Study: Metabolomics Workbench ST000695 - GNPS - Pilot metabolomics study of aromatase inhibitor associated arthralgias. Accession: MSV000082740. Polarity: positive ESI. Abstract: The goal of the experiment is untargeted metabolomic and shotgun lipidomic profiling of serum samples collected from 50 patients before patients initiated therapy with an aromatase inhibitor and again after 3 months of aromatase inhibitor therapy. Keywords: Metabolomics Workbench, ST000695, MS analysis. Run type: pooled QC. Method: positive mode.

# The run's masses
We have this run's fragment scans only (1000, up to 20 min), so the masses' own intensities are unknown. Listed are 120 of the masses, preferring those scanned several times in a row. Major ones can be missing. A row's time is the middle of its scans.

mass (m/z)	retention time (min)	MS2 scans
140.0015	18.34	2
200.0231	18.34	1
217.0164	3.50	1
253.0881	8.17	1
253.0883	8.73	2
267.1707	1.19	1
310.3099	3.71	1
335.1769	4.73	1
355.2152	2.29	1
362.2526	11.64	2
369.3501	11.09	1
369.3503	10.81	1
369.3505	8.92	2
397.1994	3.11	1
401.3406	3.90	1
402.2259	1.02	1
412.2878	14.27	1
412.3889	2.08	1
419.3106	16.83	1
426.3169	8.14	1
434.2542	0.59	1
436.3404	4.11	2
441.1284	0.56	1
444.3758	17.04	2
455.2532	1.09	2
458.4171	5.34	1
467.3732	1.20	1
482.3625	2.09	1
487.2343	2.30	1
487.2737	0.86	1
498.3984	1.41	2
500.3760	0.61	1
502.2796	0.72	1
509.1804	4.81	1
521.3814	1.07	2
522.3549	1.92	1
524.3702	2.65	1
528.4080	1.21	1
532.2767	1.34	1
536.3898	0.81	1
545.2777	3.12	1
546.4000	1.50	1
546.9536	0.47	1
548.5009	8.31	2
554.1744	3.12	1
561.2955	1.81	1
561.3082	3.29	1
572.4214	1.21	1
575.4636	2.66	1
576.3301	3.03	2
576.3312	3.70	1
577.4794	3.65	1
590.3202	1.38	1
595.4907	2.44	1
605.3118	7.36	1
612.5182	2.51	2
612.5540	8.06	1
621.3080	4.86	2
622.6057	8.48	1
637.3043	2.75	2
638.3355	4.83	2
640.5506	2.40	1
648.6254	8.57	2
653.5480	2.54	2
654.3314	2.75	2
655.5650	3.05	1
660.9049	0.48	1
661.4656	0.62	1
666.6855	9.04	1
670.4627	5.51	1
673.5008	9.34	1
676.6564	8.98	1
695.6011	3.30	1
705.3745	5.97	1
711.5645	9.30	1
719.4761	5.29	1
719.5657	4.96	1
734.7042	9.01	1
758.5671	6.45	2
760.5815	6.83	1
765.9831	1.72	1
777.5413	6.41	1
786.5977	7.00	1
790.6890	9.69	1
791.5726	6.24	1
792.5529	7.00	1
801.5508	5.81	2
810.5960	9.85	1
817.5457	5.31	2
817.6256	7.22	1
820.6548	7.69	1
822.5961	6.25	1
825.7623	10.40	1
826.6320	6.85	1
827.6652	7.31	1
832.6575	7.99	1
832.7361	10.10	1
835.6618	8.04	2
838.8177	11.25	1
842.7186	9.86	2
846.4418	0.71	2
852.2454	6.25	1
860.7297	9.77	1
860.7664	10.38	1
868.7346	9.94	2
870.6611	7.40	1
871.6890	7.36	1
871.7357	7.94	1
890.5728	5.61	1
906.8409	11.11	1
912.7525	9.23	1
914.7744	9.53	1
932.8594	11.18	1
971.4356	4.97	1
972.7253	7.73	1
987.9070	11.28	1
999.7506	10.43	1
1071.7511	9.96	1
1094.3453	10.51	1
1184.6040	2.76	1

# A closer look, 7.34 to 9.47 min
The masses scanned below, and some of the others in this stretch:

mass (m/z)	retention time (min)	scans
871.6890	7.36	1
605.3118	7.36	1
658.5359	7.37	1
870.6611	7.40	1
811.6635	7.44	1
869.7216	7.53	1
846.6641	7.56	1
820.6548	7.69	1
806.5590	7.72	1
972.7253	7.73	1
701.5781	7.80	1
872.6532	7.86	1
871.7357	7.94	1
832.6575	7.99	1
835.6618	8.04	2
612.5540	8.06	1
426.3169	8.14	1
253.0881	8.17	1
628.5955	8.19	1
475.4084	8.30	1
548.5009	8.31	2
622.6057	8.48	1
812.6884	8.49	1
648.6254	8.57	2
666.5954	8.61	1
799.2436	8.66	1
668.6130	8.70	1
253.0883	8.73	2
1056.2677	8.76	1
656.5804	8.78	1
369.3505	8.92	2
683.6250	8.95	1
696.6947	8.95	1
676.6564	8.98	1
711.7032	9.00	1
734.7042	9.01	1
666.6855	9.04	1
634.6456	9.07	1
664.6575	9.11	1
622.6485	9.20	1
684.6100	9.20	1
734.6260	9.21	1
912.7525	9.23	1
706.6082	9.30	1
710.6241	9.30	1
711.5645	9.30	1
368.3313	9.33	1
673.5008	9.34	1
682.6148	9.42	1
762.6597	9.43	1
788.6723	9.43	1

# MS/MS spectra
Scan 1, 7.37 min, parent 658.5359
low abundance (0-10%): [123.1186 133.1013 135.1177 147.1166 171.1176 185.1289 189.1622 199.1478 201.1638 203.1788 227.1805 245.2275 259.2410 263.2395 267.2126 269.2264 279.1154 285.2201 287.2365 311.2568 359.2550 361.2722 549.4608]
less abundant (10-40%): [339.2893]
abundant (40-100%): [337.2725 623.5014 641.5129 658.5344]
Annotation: Level 3: DG 38:6 | C41H68O5 | [M+NH4]+.
Peak assignments: 201.1638 C15H21+; 203.1788 C15H23+; 267.2126 C20H27+; 269.2264 C20H29+; 285.2201 C20H29O+; 287.2365 C20H31O+; 311.2568 C19H35O3+; 337.2725 C21H37O3+; 339.2893 C21H39O3+; 361.2722 C23H37O3+; 623.5014 C41H67O4+ (loss of H2O + NH3); 641.5129 C41H69O5+ (loss of NH3); 658.5344 precursor

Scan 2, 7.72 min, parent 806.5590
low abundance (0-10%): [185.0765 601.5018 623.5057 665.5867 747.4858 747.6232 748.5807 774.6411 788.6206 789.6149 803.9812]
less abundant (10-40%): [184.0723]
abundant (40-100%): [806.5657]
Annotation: Ion C46H81NO8P+, likely [M+H]+ of C46H80NO8P; structure open. Confidence 0.88. Class: Glycerophospholipids.
Peak assignments: 184.0723 C5H15NO4P+; 665.5867 C45H77O3+; 806.5657 precursor

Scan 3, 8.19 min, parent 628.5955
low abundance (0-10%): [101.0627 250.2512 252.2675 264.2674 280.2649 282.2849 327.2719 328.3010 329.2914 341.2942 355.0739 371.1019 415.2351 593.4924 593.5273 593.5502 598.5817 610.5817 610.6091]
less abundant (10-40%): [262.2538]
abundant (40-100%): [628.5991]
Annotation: Ion formula probably C42H78NO2+. Another ion of the same compound would help confirm this. Confidence 0.64.
Peak assignments: 250.2512 C17H32N+; 252.2675 C17H34N+; 262.2538 C18H32N+; 264.2674 C18H34N+; 280.2649 C18H34NO+; 328.3010 C23H38N+; 628.5991 precursor

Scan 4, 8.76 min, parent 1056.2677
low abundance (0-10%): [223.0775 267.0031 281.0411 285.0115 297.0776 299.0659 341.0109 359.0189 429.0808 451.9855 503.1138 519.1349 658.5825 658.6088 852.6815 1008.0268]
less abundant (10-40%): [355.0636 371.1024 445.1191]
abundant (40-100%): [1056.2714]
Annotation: Reads as siloxane background ion. Confidence 0.95.

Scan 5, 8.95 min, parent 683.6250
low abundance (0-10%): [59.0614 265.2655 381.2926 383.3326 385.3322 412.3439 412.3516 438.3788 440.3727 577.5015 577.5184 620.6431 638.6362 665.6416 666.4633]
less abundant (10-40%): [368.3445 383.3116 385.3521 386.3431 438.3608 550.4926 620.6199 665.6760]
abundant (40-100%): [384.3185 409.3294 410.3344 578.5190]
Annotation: Ion formula probably C41H83N2O5+. Another ion of the same compound would help confirm this. Some main peaks are unassigned, so the spectrum may be mixed.

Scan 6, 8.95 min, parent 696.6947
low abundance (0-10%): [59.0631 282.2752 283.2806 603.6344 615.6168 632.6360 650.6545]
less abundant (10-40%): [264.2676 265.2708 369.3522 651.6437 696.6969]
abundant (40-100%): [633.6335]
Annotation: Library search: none. Ranked ion formulas (unconfirmed): C48H90NO+, score 0.29. Mass differences fit C2H7N to 651.6437.

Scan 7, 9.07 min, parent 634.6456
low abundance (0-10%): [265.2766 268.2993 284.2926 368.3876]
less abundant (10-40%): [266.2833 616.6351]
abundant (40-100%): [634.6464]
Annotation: The ion is C42H84NO2+. Confidence 1.00.
Peak assignments: 266.2833 C18H36N+; 268.2993 C18H38N+; 368.3876 C24H50NO+; 616.6351 C42H82NO+ (loss of H2O); 634.6464 precursor

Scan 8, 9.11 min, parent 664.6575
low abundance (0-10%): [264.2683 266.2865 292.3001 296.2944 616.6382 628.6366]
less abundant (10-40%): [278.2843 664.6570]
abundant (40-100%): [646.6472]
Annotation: Ion C43H86NO3+, likely [M+H]+ of C43H85NO3; structure open. Confidence 0.99. Class: Sphingolipids.
Peak assignments: 264.2683 C18H34N+; 278.2843 C19H36N+; 296.2944 C19H38NO+; 628.6366 C43H82NO+ (loss of 2 H2O); 646.6472 C43H84NO2+ (loss of H2O); 664.6570 precursor

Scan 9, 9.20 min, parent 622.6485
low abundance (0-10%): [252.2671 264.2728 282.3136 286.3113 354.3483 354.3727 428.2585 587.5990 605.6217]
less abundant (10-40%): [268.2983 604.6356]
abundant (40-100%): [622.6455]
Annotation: Ion C41H84NO2+, likely [M+H]+ of C41H83NO2; structure open. Confidence 0.98. Class: Fatty Acyls.
Peak assignments: 268.2983 C18H38N+; 282.3136 C19H40N+; 286.3113 C18H40NO+; 354.3727 C23H48NO+; 604.6356 C41H82NO+ (loss of H2O); 605.6217 C41H81O2+ (loss of NH3); 622.6455 precursor
Possible structures for C41H83NO2 [M+H]+ (probability): CCCCCCCCCCCCCCCCCCCCCCC(=O)NC(C)C(O)CCCCCCCCCCCCCCC (in silico), p=0.19; something else, p=0.81

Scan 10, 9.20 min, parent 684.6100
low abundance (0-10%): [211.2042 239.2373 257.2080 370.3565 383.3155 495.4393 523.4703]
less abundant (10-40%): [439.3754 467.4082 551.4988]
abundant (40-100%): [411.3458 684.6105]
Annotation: triacylglycerol; TG 38:0; C41H78O6; [M+NH4]+. Sum composition; the individual chains are not resolved.
Peak assignments: 383.3155 C23H43O4+; 411.3458 C25H47O4+; 439.3754 C27H51O4+; 467.4082 C29H55O4+; 495.4393 C31H59O4+; 523.4703 C33H63O4+; 684.6105 precursor

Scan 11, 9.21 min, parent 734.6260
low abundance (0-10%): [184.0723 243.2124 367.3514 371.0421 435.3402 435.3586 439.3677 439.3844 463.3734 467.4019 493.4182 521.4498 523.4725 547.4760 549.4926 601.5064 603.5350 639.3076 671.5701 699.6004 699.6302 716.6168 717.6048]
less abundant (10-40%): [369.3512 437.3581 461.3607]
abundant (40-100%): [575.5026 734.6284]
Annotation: Level 3: TG 42:3 | C45H80O6 | [M+NH4]+.
Peak assignments: 369.3512 C27H45+; 461.3607 C29H49O4+; 523.4725 C33H63O4+; 547.4760 C35H63O4+; 575.5026 C37H67O4+; 603.5350 C39H71O4+; 716.6168 C45H82NO5+ (loss of H2O); 717.6048 C45H81O6+ (loss of NH3); 734.6284 precursor

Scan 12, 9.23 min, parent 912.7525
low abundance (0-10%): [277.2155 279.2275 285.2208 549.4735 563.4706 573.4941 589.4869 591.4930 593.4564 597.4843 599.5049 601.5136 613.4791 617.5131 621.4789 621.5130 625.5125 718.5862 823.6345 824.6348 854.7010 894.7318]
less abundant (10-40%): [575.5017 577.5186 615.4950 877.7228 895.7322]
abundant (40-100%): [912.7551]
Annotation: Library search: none. No formula scored well. Mass differences fit NH3 to 895.7322, H2O + NH3 to 877.7228.

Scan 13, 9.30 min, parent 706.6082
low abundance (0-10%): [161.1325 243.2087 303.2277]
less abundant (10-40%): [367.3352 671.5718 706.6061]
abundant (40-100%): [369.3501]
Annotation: Lipid CE 20:4;O (C47H76O3, [M+NH4]+); chains and positions are not fixed. Confidence 0.99.
Peak assignments: 367.3352 C27H43+; 369.3501 C27H45+; 671.5718 C47H75O2+ (loss of H2O + NH3); 706.6061 precursor

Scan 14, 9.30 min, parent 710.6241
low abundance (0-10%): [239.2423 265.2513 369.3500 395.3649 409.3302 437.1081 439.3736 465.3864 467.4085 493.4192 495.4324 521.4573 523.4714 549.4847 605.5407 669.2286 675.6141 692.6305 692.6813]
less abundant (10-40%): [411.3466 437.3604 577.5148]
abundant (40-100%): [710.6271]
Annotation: Lipid: TG 40:1 (C43H80O6, [M+NH4]+). Sum composition; the individual chains are not resolved.
Peak assignments: 265.2513 C18H33O+; 369.3500 C27H45+; 409.3302 C25H45O4+; 411.3466 C25H47O4+; 437.3604 C27H49O4+; 521.4573 C33H61O4+; 523.4714 C33H63O4+; 549.4847 C35H65O4+; 605.5407 C38H71NO4+•; 710.6271 precursor

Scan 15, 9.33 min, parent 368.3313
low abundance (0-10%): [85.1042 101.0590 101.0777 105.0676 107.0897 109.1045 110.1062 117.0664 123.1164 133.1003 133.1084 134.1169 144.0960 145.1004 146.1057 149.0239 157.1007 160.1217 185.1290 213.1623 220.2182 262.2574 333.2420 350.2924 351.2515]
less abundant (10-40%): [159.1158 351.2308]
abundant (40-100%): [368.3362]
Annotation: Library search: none. No formula scored well. Fragments with one fitting formula: 157.1007 C12H13+, 134.1169 C6H16NO2+, 123.1164 C9H15+.

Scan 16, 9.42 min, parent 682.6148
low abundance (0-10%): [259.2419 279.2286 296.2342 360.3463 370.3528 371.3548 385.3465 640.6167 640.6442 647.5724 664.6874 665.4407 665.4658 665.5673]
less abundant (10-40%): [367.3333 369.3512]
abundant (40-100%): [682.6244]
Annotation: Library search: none. Ranked ion formulas (unconfirmed): C45H80NO3+, score 0.14.

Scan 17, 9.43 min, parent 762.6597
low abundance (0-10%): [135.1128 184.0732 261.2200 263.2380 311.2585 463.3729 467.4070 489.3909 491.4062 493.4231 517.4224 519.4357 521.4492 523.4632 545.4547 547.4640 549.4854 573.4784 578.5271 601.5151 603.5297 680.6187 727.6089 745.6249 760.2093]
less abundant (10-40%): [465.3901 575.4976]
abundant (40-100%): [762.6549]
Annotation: The ion is C47H88NO6+.

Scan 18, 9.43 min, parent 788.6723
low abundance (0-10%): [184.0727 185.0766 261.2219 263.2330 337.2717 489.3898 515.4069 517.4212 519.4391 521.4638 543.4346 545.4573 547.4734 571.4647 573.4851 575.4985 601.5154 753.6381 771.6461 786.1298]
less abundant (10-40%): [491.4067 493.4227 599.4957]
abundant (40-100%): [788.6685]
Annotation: Level 3: TG 46:4 | C49H86O6 | [M+NH4]+. Sum composition; the individual chains are not resolved.
Peak assignments: 261.2219 C18H29O+; 337.2717 C21H37O3+; 491.4067 C31H55O4+; 493.4227 C31H57O4+; 519.4391 C33H59O4+; 545.4573 C35H61O4+; 547.4734 C35H63O4+; 573.4851 C37H65O4+; 601.5154 C39H69O4+; 753.6381 C49H85O5+ (loss of H2O + NH3); 771.6461 C49H87O6+ (loss of NH3); 788.6685 precursor

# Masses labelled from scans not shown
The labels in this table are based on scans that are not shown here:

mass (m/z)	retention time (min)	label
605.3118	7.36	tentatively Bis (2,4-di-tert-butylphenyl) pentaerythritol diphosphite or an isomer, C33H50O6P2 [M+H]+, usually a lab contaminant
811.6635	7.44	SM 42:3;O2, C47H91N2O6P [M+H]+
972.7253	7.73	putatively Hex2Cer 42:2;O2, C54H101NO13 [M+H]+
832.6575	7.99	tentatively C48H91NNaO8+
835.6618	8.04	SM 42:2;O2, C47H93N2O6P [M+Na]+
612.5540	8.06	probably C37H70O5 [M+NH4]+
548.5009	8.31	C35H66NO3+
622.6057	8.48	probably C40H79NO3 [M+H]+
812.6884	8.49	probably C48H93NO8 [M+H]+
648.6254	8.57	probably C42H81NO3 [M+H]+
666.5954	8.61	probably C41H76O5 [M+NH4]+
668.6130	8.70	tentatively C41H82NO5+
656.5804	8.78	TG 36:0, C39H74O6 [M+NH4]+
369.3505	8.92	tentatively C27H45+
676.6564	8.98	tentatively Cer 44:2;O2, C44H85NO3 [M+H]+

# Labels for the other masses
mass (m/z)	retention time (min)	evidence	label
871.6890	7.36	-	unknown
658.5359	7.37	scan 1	DG 38:6, C41H68O5 [M+NH4]+
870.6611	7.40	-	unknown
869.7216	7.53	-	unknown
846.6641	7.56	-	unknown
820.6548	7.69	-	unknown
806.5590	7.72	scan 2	probably C46H80NO8P [M+H]+
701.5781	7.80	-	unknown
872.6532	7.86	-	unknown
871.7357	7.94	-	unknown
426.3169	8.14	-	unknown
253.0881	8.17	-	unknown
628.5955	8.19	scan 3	tentatively C42H78NO2+
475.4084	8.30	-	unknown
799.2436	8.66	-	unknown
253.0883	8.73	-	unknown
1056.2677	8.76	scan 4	probably a siloxane background ion
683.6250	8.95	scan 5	tentatively C41H83N2O5+ (the spectrum may be mixed)
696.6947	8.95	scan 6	unknown
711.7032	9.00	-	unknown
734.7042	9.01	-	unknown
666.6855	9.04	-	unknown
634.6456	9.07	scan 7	C42H84NO2+
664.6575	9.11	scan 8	probably C43H85NO3 [M+H]+
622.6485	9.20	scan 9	probably C41H83NO2 [M+H]+
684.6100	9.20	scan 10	TG 38:0, C41H78O6 [M+NH4]+
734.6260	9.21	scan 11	TG 42:3, C45H80O6 [M+NH4]+
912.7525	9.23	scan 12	unknown
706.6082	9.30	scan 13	CE 20:4;O, C47H76O3 [M+NH4]+
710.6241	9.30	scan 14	TG 40:1, C43H80O6 [M+NH4]+
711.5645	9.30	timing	probably [M+Na]+ of the molecule that gives 706.6082 (CE 20:4;O)
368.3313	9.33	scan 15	unknown
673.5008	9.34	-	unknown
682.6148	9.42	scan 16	unknown
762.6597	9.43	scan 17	probably C47H88NO6+
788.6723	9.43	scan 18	TG 46:4, C49H86O6 [M+NH4]+

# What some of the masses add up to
- At 9.30 min, 2 masses probably come from one molecule, CE 20:4;O (C47H76O3): 706.6082 [M+NH4]+ and 711.5645 [M+Na]+.